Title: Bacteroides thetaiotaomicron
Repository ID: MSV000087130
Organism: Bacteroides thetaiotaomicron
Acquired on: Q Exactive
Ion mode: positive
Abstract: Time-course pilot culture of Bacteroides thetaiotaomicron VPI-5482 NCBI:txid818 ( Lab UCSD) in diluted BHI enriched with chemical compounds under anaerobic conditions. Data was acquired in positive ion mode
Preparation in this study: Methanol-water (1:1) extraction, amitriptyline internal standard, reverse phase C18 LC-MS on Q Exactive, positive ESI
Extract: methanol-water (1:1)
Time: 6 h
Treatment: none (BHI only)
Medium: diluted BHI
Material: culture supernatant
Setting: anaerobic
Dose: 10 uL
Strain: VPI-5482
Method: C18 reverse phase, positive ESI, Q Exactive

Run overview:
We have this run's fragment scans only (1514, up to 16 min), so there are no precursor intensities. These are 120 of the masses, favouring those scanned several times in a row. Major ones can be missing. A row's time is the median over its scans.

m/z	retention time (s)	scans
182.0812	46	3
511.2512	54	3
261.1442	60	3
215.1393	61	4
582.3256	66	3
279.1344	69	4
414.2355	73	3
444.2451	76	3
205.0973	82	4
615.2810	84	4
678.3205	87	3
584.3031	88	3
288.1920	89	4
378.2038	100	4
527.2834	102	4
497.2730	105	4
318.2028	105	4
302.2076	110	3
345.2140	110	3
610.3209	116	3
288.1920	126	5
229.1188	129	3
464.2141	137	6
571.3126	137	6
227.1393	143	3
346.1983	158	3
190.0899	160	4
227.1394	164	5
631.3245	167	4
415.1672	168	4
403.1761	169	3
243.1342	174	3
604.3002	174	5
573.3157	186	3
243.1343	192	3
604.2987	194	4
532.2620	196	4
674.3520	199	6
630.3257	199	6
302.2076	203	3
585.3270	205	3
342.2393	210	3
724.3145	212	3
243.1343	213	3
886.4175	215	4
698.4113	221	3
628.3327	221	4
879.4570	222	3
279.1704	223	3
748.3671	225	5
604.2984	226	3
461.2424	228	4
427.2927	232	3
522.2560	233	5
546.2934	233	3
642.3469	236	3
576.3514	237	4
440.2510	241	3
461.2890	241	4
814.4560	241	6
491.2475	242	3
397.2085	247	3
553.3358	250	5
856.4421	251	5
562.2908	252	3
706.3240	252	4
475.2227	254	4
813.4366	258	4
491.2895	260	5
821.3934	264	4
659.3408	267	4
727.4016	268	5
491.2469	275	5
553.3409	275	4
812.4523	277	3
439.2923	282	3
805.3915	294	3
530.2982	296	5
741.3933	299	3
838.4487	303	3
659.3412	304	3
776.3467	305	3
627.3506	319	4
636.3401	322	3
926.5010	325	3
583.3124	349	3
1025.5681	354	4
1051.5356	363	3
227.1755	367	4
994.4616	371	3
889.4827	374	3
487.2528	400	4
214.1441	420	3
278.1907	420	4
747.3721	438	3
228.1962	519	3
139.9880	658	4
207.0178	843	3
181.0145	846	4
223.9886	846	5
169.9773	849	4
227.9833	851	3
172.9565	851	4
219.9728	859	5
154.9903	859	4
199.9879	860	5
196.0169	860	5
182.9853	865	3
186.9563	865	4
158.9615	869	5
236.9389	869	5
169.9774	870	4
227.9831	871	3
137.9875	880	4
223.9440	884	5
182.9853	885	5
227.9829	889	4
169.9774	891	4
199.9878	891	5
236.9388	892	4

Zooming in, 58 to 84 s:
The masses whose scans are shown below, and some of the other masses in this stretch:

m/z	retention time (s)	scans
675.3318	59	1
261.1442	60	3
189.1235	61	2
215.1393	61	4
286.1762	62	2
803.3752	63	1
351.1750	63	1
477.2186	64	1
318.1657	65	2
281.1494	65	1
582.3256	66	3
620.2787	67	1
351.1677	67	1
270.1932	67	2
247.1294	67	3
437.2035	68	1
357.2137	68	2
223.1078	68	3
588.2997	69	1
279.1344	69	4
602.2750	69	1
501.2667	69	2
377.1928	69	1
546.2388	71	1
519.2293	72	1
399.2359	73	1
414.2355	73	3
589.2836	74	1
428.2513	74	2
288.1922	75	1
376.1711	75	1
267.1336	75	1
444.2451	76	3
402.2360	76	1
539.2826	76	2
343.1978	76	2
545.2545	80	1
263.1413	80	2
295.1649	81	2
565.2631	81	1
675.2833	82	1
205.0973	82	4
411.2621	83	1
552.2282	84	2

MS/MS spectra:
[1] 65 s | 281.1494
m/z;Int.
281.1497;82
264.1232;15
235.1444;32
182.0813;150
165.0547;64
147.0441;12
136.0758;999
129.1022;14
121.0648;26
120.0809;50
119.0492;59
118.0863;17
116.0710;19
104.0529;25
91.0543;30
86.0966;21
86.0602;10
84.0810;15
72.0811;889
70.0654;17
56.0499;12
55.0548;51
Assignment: Tentative: Val-Tyr (C14H20N2O4, [M+H]+), CC(C)C(N)C(=O)NC(Cc1ccc(O)cc1)C(=O)O, or a close isomer. Ambiguous: Tyrosyl-Valine (CC(C)C(NC(=O)C(N)Cc1ccc(O)cc1)C(=O)O) fits too. Class: Organic acids and derivatives / Carboxylic acids and derivatives.
Peak formulas, by exact mass:
m/z 281.1497 precursor
m/z 235.1444 C13H19N2O2+ loss of CH2O2
m/z 182.0813 C9H12NO3+ loss of C5H9NO
m/z 165.0547 C9H9O3+
m/z 147.0441 C9H7O2+
m/z 136.0758 C8H10NO+
m/z 119.0492 C8H7O+
m/z 91.0543 C7H7+
m/z 72.0811 C4H10N+
m/z 55.0548 C4H7+

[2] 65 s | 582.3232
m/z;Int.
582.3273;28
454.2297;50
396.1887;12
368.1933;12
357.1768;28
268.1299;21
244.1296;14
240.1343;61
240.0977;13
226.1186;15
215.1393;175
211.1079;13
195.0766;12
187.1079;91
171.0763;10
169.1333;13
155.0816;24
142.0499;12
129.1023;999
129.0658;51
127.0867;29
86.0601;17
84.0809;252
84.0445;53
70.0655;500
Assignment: C26H44N7O8+; most likely C26H43N7O8 as [M+H]+. No structure assigned. Class: Polypeptides.
Chance of each structure for C26H43N7O8 [M+H]+:
CC(C)C(NC(=O)C1CCCN1C(=O)C(CCCCN)NC(=O)C(CCC(N)=O)NC(=O)C1CCC(=O)N1)C(=O)O (in silico) 21%
none of these 79%
Peak formulas, by exact mass:
m/z 582.3273 precursor
m/z 454.2297 C20H32N5O7+
m/z 240.1343 C11H18N3O3+
m/z 215.1393 C10H19N2O3+
m/z 187.1079 C8H15N2O3+
m/z 129.1023 C6H13N2O+
m/z 129.0658 C5H9N2O2+
m/z 84.0809 C5H10N+
m/z 84.0445 C4H6NO+
m/z 70.0655 C4H8N+

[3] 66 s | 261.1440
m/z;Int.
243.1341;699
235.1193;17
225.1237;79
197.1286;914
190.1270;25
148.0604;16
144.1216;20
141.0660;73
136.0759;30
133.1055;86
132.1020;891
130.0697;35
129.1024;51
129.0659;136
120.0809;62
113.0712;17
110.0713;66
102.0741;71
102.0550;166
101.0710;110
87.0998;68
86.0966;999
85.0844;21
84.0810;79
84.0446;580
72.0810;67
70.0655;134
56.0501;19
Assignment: C11H21N2O5+; most likely C11H20N2O5 as [M+H]+. No structure assigned. Class: Carboxylic acids and derivatives.
Chance of each structure for C11H20N2O5 [M+H]+:
Glu-Leu, CC(C)CC(NC(=O)C(N)CCC(=O)O)C(=O)O 19%
glutamylisoleucine, CCC(C)C(NC(=O)C(N)CCC(=O)O)C(=O)O 10%
none of these 71%
Peak formulas, by exact mass:
m/z 243.1341 C11H19N2O4+ loss of H2O
m/z 225.1237 C11H17N2O3+ loss of 2 H2O
m/z 197.1286 C10H17N2O2+ loss of CH2O2 + H2O
m/z 141.0660 C6H9N2O2+
m/z 132.1020 C6H14NO2+
m/z 129.1024 C6H13N2O+
m/z 129.0659 C5H9N2O2+
m/z 120.0809 C8H10N+
m/z 102.0550 C4H8NO2+
m/z 101.0710 C4H9N2O+
m/z 86.0966 C5H12N+
m/z 84.0810 C5H10N+
m/z 84.0446 C4H6NO+
m/z 72.0810 C4H10N+
m/z 70.0655 C4H8N+

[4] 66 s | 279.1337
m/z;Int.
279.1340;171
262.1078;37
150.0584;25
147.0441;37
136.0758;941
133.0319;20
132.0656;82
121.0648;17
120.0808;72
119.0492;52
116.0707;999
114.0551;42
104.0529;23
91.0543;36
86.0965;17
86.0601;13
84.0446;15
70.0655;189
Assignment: [M+H]+, C14H18N2O4, NC(Cc1ccc(O)cc1)C(=O)N1CCCC1C(=O)O, tyrosyl-proline [level 2]. (Carboxylic acids and derivatives).
Peak formulas, by exact mass:
m/z 279.1340 precursor
m/z 262.1078 C14H16NO4+ loss of NH3
m/z 147.0441 C9H7O2+
m/z 136.0758 C8H10NO+ tyrosine immonium
m/z 121.0648 C8H9O+
m/z 119.0492 C8H7O+
m/z 116.0707 C5H10NO2+
m/z 114.0551 C5H8NO2+
m/z 91.0543 C7H7+ benzyl/tropylium
m/z 70.0655 C4H8N+ pyrrolinium (proline/pyrrolidine immonium)

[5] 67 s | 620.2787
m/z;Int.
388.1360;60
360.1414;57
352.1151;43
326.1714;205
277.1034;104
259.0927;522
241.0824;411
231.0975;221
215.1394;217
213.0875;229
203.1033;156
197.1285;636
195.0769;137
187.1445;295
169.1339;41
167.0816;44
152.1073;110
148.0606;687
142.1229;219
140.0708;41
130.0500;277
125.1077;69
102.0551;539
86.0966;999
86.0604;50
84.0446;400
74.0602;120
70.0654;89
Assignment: C25H42N5O13+; most likely C25H41N5O13 as [M+H]+. No structure assigned. Class: Polypeptides.
Chance of each structure for C25H41N5O13 [M+H]+:
CC(C)CC(N)C(=O)NC(C(=O)NC(CCC(=O)O)C(=O)NC(CCC(=O)O)C(=O)NC(CCC(=O)O)C(=O)O)C(C)O (in silico) 9%
CCC(C)C(N)C(=O)NC(C(=O)NC(CCC(=O)O)C(=O)NC(CCC(=O)O)C(=O)NC(CCC(=O)O)C(=O)O)C(C)O (in silico) 4%
none of these 87%
Peak formulas, by exact mass:
m/z 388.1360 C15H22N3O9+
m/z 360.1414 C14H22N3O8+
m/z 352.1151 C15H18N3O7+
m/z 326.1714 C15H24N3O5+
m/z 277.1034 C10H17N2O7+
m/z 259.0927 C10H15N2O6+
m/z 241.0824 C10H13N2O5+
m/z 231.0975 C9H15N2O5+
m/z 215.1394 C10H19N2O3+
m/z 213.0875 C9H13N2O4+
m/z 203.1033 C8H15N2O4+
m/z 197.1285 C10H17N2O2+
m/z 195.0769 C9H11N2O3+
m/z 187.1445 C9H19N2O2+
m/z 169.1339 C9H17N2O+
m/z 167.0816 C8H11N2O2+
m/z 152.1073 C9H14NO+
m/z 148.0606 C5H10NO4+
m/z 142.1229 C8H16NO+
m/z 140.0708 C7H10NO2+
m/z 130.0500 C5H8NO3+
m/z 125.1077 C7H13N2+
m/z 102.0551 C4H8NO2+
m/z 86.0966 C5H12N+
m/z 86.0604 C4H8NO+
m/z 84.0446 C4H6NO+
m/z 74.0602 C3H8NO+
m/z 70.0654 C4H8N+

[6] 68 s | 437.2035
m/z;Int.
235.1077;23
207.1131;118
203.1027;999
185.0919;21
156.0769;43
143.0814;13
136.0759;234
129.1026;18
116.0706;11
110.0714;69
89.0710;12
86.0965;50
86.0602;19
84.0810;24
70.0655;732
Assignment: C20H29N4O7+; most likely C20H28N4O7 as [M+H]+. No structure assigned. Class: Polypeptides.
Chance of each structure for C20H28N4O7 [M+H]+:
CC(NC(=O)C(N)Cc1ccc(O)cc1)C(=O)N1CCCC1C(=O)NC(CO)C(=O)O (in silico) 10%
CC(N)C(=O)NC(Cc1ccc(O)cc1)C(=O)N1CCCC1C(=O)NC(CO)C(=O)O (in silico) 6%
none of these 84%
Peak formulas, by exact mass:
m/z 207.1131 C11H15N2O2+
m/z 203.1027 C8H15N2O4+
m/z 156.0769 C6H10N3O2+
m/z 136.0759 C8H10NO+
m/z 110.0714 C5H8N3+
m/z 86.0965 C5H12N+
m/z 70.0655 C4H8N+

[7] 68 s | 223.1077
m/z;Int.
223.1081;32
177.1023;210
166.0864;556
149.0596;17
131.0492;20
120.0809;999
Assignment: [M+H]+, C11H14N2O3, NCC(=O)NC(Cc1ccccc1)C(=O)O, Glycyl-L-phenylalanine [level 2]. (Organic acids and derivatives > Carboxylic acids and derivatives).
Peak formulas, by exact mass:
m/z 223.1081 precursor
m/z 177.1023 C10H13N2O+ loss of CH2O2
m/z 166.0864 C9H12NO2+ loss of C2H3NO
m/z 149.0596 C9H9O2+ loss of C2H6N2O
m/z 131.0492 C9H7O+ loss of C2H8N2O2
m/z 120.0809 C8H10N+ phenylalanine immonium

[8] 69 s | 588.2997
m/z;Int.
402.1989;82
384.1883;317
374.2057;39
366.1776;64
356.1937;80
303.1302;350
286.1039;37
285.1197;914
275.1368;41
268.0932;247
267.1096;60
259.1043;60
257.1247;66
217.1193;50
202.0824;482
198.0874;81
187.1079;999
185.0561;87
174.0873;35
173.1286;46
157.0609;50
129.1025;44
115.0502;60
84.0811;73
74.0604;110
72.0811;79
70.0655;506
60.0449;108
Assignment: C24H42N7O10+; most likely C24H41N7O10 as [M+H]+. No structure assigned. Class: Carboxylic acids and derivatives.
Peak formulas, by exact mass:
m/z 402.1989 C16H28N5O7+
m/z 384.1883 C16H26N5O6+
m/z 366.1776 C16H24N5O5+
m/z 356.1937 C15H26N5O5+
m/z 303.1302 C11H19N4O6+
m/z 285.1197 C11H17N4O5+
m/z 268.0932 C11H14N3O5+
m/z 267.1096 C11H15N4O4+
m/z 259.1043 C9H15N4O5+
m/z 257.1247 C10H17N4O4+
m/z 202.0824 C7H12N3O4+
m/z 198.0874 C8H12N3O3+
m/z 187.1079 C8H15N2O3+
m/z 185.0561 C7H9N2O4+
m/z 173.1286 C8H17N2O2+
m/z 157.0609 C6H9N2O3+
m/z 129.1025 C6H13N2O+
m/z 115.0502 C4H7N2O2+
m/z 84.0811 C5H10N+
m/z 74.0604 C3H8NO+
m/z 72.0811 C4H10N+
m/z 70.0655 C4H8N+
m/z 60.0449 C2H6NO+

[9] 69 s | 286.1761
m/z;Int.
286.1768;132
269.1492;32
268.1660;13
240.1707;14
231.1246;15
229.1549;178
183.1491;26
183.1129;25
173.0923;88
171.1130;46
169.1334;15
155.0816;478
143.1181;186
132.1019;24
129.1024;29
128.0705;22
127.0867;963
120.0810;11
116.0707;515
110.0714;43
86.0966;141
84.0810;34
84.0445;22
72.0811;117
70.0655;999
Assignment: C13H24N3O4+; most likely C13H23N3O4 as [M+H]+. No structure assigned.
Chance of each structure for C13H23N3O4 [M+H]+:
Gly-Pro-Ile, CCC(C)C(NC(=O)C1CCCN1C(=O)CN)C(=O)O 16%
Gly-Pro-Leu, CC(C)CC(NC(=O)C1CCCN1C(=O)CN)C(=O)O 10%
none of these 74%
Peak formulas, by exact mass:
m/z 286.1768 precursor
m/z 229.1549 C11H21N2O3+ loss of C2H3NO
m/z 173.0923 C7H13N2O3+
m/z 171.1130 C8H15N2O2+
m/z 155.0816 C7H11N2O2+
m/z 143.1181 C7H15N2O+
m/z 127.0867 C6H11N2O+
m/z 116.0707 C5H10NO2+
m/z 110.0714 C5H8N3+
m/z 86.0966 C5H12N+
m/z 72.0811 C4H10N+
m/z 70.0655 C4H8N+

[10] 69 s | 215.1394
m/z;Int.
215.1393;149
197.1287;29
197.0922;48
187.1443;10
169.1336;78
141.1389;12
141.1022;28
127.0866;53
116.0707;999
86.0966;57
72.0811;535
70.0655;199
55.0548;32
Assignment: Neutral formula C10H18N2O3 ([M+H]+); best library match Valylproline, SMILES CC(C)C(N)C(=O)N1CCCC1C(=O)O. Belongs to Organic acids and derivatives > Carboxylic acids and derivatives.
Peak formulas, by exact mass:
m/z 215.1393 precursor
m/z 127.0866 C6H11N2O+ loss of C4H8O2
m/z 116.0707 C5H10NO2+ loss of C5H9NO
m/z 86.0966 C5H12N+
m/z 72.0811 C4H10N+ valine immonium
m/z 70.0655 C4H8N+ pyrrolinium (proline/pyrrolidine immonium)
m/z 55.0548 C4H7+

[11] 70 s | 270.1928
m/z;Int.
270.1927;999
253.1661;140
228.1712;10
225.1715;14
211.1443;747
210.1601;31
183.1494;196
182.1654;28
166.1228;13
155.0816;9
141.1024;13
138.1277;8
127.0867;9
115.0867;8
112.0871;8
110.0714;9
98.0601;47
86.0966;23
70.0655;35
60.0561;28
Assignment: C12H24N5O2+; most likely C12H23N5O2 as [M+H]+. No structure assigned. Class: Carboxylic acids and derivatives.
Chance of each structure for C12H23N5O2 [M+H]+:
cyclo(L-Leu-Arg), CC(C)CC1NC(=O)C(CCCNC(=N)N)NC1=O 44%
CCC(C)C1NC(=O)C(CCCNC(=N)N)NC1=O (in silico) 7%
none of these 49%
Peak formulas, by exact mass:
m/z 270.1927 precursor
m/z 253.1661 C12H21N4O2+ loss of NH3
m/z 211.1443 C11H19N2O2+ loss of CH5N3
m/z 210.1601 C11H20N3O+ loss of CH4N2O
m/z 183.1494 C10H19N2O+ loss of C2H5N3O
m/z 98.0601 C5H8NO+
m/z 70.0655 C4H8N+

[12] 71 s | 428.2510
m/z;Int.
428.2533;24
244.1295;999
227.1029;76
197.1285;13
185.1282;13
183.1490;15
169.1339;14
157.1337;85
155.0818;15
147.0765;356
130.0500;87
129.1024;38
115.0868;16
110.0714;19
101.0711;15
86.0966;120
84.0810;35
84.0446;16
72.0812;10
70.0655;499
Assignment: C19H34N5O6+; most likely C19H33N5O6 as [M+H]+. No structure assigned. Class: Polypeptides.
Chance of each structure for C19H33N5O6 [M+H]+:
CCC(C)C(NC(=O)C(C)N)C(=O)N1CCCC1C(=O)NC(CCC(N)=O)C(=O)O (in silico) 10%
CC(C)CC(NC(=O)C(C)N)C(=O)N1CCCC1C(=O)NC(CCC(N)=O)C(=O)O (in silico) 7%
none of these 83%
Peak formulas, by exact mass:
m/z 428.2533 precursor
m/z 244.1295 C10H18N3O4+
m/z 227.1029 C10H15N2O4+
m/z 157.1337 C8H17N2O+
m/z 147.0765 C5H11N2O3+
m/z 130.0500 C5H8NO3+
m/z 86.0966 C5H12N+
m/z 70.0655 C4H8N+

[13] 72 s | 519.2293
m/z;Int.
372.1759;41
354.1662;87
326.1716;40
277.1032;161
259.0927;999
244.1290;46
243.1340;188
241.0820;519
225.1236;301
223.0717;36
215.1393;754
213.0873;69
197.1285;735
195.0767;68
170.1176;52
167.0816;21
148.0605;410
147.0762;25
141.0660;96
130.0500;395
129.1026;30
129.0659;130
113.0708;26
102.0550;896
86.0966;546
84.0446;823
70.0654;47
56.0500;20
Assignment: C21H35N4O11+; most likely C21H34N4O11 as [M+H]+. No structure assigned. Class: Polypeptides.
Chance of each structure for C21H34N4O11 [M+H]+:
CC(C)CC(NC(=O)C(N)CCC(=O)O)C(=O)NC(CCC(=O)O)C(=O)NC(CCC(=O)O)C(=O)O (in silico) 15%
none of these 85%
Peak formulas, by exact mass:
m/z 372.1759 C16H26N3O7+
m/z 354.1662 C16H24N3O6+
m/z 326.1716 C15H24N3O5+
m/z 277.1032 C10H17N2O7+
m/z 259.0927 C10H15N2O6+
m/z 244.1290 C10H18N3O4+
m/z 243.1340 C11H19N2O4+
m/z 241.0820 C10H13N2O5+
m/z 225.1236 C11H17N2O3+
m/z 215.1393 C10H19N2O3+
m/z 213.0873 C9H13N2O4+
m/z 197.1285 C10H17N2O2+
m/z 195.0767 C9H11N2O3+
m/z 170.1176 C9H16NO2+
m/z 148.0605 C5H10NO4+
m/z 141.0660 C6H9N2O2+
m/z 130.0500 C5H8NO3+
m/z 129.0659 C5H9N2O2+
m/z 102.0550 C4H8NO2+
m/z 86.0966 C5H12N+
m/z 84.0446 C4H6NO+
m/z 70.0654 C4H8N+

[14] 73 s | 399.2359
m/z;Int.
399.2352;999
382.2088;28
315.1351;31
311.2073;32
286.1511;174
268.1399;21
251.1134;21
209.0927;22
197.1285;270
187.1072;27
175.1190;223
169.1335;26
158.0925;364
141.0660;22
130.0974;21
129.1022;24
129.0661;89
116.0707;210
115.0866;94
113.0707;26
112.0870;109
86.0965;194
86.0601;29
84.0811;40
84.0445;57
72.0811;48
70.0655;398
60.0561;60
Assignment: Level 2: Pyroglutamylisoleucylarginine | C17H30N6O5 | [M+H]+ | CCC(C)C(NC(=O)C1CCC(=O)N1)C(=O)NC(CCCN=C(N)N)C(=O)O Stereochemistry is not determined. (Organic Polymers / Polypeptides).
Peak formulas, by exact mass:
m/z 399.2352 precursor
m/z 382.2088 C17H28N5O5+ loss of NH3
m/z 311.2073 C15H27N4O3+ loss of C2H4N2O2
m/z 197.1285 C10H17N2O2+
m/z 175.1190 C6H15N4O2+
m/z 169.1335 C9H17N2O+
m/z 158.0925 C6H12N3O2+
m/z 141.0660 C6H9N2O2+
m/z 130.0974 C5H12N3O+
m/z 129.0661 C5H9N2O2+
m/z 116.0707 C5H10NO2+
m/z 115.0866 C5H11N2O+
m/z 113.0707 C5H9N2O+
m/z 112.0870 C5H10N3+
m/z 86.0965 C5H12N+
m/z 84.0811 C5H10N+
m/z 84.0445 C4H6NO+
m/z 72.0811 C4H10N+
m/z 70.0655 C4H8N+

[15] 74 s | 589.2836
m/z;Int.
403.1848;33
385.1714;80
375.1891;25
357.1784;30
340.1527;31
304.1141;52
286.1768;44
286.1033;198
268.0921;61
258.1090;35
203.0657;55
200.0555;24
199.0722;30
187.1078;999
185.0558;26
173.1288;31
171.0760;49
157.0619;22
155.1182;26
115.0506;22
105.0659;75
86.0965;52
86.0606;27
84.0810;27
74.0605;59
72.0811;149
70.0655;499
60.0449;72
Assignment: C24H41N6O11+; most likely C24H40N6O11 as [M+H]+. No structure assigned. Class: Carboxylic acids and derivatives.
Peak formulas, by exact mass:
m/z 304.1141 C11H18N3O7+
m/z 286.1768 C13H24N3O4+
m/z 286.1033 C11H16N3O6+
m/z 268.0921 C11H14N3O5+
m/z 203.0657 C7H11N2O5+
m/z 187.1078 C8H15N2O3+
m/z 171.0760 C7H11N2O3+
m/z 105.0659 C3H9N2O2+
m/z 86.0965 C5H12N+
m/z 74.0605 C3H8NO+
m/z 72.0811 C4H10N+
m/z 70.0655 C4H8N+
m/z 60.0449 C2H6NO+

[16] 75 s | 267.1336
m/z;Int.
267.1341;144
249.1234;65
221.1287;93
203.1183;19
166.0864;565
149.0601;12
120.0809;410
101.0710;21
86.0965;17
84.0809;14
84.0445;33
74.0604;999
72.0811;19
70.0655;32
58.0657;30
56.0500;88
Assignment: C13H18N2O4, seen as [M+H]+. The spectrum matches H-Thr-Phe-OH, CC(O)C(N)C(=O)NC(Cc1ccccc1)C(=O)O (MSI level 2). Belongs to Carboxylic acids and derivatives.
Peak formulas, by exact mass:
m/z 267.1341 precursor
m/z 249.1234 C13H17N2O3+ loss of H2O
m/z 221.1287 C12H17N2O2+ loss of CH2O2
m/z 203.1183 C12H15N2O+ loss of CH2O2 + H2O
m/z 166.0864 C9H12NO2+
m/z 149.0601 C9H9O2+
m/z 120.0809 C8H10N+ phenylalanine immonium
m/z 101.0710 C4H9N2O+
m/z 86.0965 C5H12N+
m/z 84.0809 C5H10N+
m/z 84.0445 C4H6NO+
m/z 74.0604 C3H8NO+
m/z 72.0811 C4H10N+
m/z 70.0655 C4H8N+
m/z 58.0657 C3H8N+
m/z 56.0500 C3H6N+

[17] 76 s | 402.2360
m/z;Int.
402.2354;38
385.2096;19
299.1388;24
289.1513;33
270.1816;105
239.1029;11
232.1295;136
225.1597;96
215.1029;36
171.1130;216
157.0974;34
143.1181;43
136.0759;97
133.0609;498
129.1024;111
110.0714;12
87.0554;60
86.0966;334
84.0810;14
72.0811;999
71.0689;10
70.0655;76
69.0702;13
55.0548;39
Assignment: C17H32N5O6+; most likely C17H31N5O6 as [M+H]+. No structure assigned. Class: Polypeptides.
Chance of each structure for C17H31N5O6 [M+H]+:
CCC(C)C(N)C(=O)NCC(=O)NC(C(=O)NC(CC(N)=O)C(=O)O)C(C)C (in silico) 10%
CC(C)CC(N)C(=O)NCC(=O)NC(C(=O)NC(CC(N)=O)C(=O)O)C(C)C (in silico) 6%
none of these 84%
Peak formulas, by exact mass:
m/z 402.2354 precursor
m/z 270.1816 C13H24N3O3+
m/z 232.1295 C9H18N3O4+
m/z 225.1597 C12H21N2O2+
m/z 171.1130 C8H15N2O2+
m/z 143.1181 C7H15N2O+
m/z 136.0759 C8H10NO+
m/z 133.0609 C4H9N2O3+
m/z 129.1024 C6H13N2O+
m/z 87.0554 C3H7N2O+
m/z 86.0966 C5H12N+
m/z 72.0811 C4H10N+
m/z 70.0655 C4H8N+

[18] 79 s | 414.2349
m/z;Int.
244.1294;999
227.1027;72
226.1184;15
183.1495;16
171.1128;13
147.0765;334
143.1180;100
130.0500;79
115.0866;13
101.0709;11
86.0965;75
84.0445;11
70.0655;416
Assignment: C18H32N5O6+; most likely C18H31N5O6 as [M+H]+. No structure assigned. Class: Polypeptides.
Chance of each structure for C18H31N5O6 [M+H]+:
CC(C)CC(NC(=O)CN)C(=O)N1CCCC1C(=O)NC(CCC(N)=O)C(=O)O (in silico) 6%
CCC(C)C(NC(=O)CN)C(=O)N1CCCC1C(=O)NC(CCC(N)=O)C(=O)O (in silico) 5%
none of these 89%
Peak formulas, by exact mass:
m/z 244.1294 C10H18N3O4+
m/z 227.1027 C10H15N2O4+
m/z 147.0765 C5H11N2O3+
m/z 143.1180 C7H15N2O+
m/z 130.0500 C5H8NO3+
m/z 86.0965 C5H12N+
m/z 70.0655 C4H8N+

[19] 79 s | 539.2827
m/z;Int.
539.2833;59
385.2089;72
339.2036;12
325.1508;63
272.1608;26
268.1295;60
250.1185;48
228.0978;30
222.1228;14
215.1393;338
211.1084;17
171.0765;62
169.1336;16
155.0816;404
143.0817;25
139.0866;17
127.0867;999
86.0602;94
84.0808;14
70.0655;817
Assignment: C24H39N6O8+; most likely C24H38N6O8 as [M+H]+. No structure assigned. Class: Polypeptides.
Chance of each structure for C24H38N6O8 [M+H]+:
CC(C)C(NC(=O)C1CCCN1C(=O)CNC(=O)C1CC(O)CN1C(=O)C1CCCN1C(=O)CN)C(=O)O (in silico) 15%
none of these 85%
Peak formulas, by exact mass:
m/z 539.2833 precursor
m/z 385.2089 C17H29N4O6+
m/z 325.1508 C14H21N4O5+
m/z 268.1295 C12H18N3O4+
m/z 250.1185 C12H16N3O3+
m/z 215.1393 C10H19N2O3+
m/z 171.0765 C7H11N2O3+
m/z 155.0816 C7H11N2O2+
m/z 127.0867 C6H11N2O+
m/z 86.0602 C4H8NO+
m/z 70.0655 C4H8N+

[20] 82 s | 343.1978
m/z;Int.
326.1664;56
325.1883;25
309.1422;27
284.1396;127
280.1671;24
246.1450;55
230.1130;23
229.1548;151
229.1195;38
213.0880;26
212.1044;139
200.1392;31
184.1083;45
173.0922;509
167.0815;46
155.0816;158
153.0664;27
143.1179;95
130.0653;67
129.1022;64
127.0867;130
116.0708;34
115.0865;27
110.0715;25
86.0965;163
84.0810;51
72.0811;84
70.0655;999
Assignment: Tentative composition C15H27N4O5+. Possibly formed in the source.
Peak formulas, by exact mass:
m/z 246.1450 C10H20N3O4+ loss of C5H7NO
m/z 229.1548 C11H21N2O3+
m/z 212.1044 C11H16O4+•
m/z 184.1083 C8H14N3O2+
m/z 173.0922 C7H13N2O3+
m/z 167.0815 C8H11N2O2+
m/z 155.0816 C7H11N2O2+
m/z 143.1179 C7H15N2O+
m/z 130.0653 C9H8N+
m/z 129.1022 C6H13N2O+
m/z 127.0867 C6H11N2O+
m/z 86.0965 C5H12N+
m/z 84.0810 C5H10N+
m/z 72.0811 C4H10N+
m/z 70.0655 C4H8N+

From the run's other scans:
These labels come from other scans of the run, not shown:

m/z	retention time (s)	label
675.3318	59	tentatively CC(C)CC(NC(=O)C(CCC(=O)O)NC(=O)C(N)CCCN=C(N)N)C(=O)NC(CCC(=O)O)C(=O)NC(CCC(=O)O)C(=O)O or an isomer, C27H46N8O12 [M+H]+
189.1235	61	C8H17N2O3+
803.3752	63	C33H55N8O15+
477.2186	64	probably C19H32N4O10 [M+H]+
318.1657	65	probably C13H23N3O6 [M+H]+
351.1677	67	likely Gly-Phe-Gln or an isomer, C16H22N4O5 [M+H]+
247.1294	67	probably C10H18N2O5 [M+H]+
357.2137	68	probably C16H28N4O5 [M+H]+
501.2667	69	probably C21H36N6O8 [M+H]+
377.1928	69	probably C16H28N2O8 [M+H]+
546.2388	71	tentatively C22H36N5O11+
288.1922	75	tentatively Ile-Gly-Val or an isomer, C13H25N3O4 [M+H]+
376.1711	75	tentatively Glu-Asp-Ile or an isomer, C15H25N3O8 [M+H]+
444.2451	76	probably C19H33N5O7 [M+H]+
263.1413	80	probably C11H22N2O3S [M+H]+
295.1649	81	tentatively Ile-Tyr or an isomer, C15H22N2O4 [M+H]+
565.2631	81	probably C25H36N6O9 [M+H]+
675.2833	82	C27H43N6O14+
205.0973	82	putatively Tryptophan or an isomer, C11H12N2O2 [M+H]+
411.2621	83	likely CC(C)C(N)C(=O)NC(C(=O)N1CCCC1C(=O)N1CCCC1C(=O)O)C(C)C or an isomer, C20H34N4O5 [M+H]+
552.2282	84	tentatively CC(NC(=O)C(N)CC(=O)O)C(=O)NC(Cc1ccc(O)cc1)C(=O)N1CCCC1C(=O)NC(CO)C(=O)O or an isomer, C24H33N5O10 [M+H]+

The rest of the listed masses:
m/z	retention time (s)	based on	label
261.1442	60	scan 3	probably C11H20N2O5 [M+H]+
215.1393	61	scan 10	putatively Valylproline, C10H18N2O3 [M+H]+
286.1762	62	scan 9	probably C13H23N3O4 [M+H]+
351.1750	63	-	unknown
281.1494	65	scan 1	tentatively Val-Tyr or an isomer, C14H20N2O4 [M+H]+
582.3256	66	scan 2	probably C26H43N7O8 [M+H]+
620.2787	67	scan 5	probably C25H41N5O13 [M+H]+
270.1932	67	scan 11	probably C12H23N5O2 [M+H]+
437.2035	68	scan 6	probably C20H28N4O7 [M+H]+
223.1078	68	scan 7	putatively Glycyl-L-phenylalanine, C11H14N2O3 [M+H]+
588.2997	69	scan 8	probably C24H41N7O10 [M+H]+
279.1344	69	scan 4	putatively tyrosyl-proline, C14H18N2O4 [M+H]+
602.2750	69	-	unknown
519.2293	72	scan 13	probably C21H34N4O11 [M+H]+
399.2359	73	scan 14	putatively Pyroglutamylisoleucylarginine or an isomer, C17H30N6O5 [M+H]+
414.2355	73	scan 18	probably C18H31N5O6 [M+H]+
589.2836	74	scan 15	probably C24H40N6O11 [M+H]+
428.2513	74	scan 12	probably C19H33N5O6 [M+H]+
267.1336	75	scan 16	putatively H-Thr-Phe-OH, C13H18N2O4 [M+H]+
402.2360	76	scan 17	probably C17H31N5O6 [M+H]+
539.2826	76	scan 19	probably C24H38N6O8 [M+H]+
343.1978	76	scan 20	tentatively C15H27N4O5+
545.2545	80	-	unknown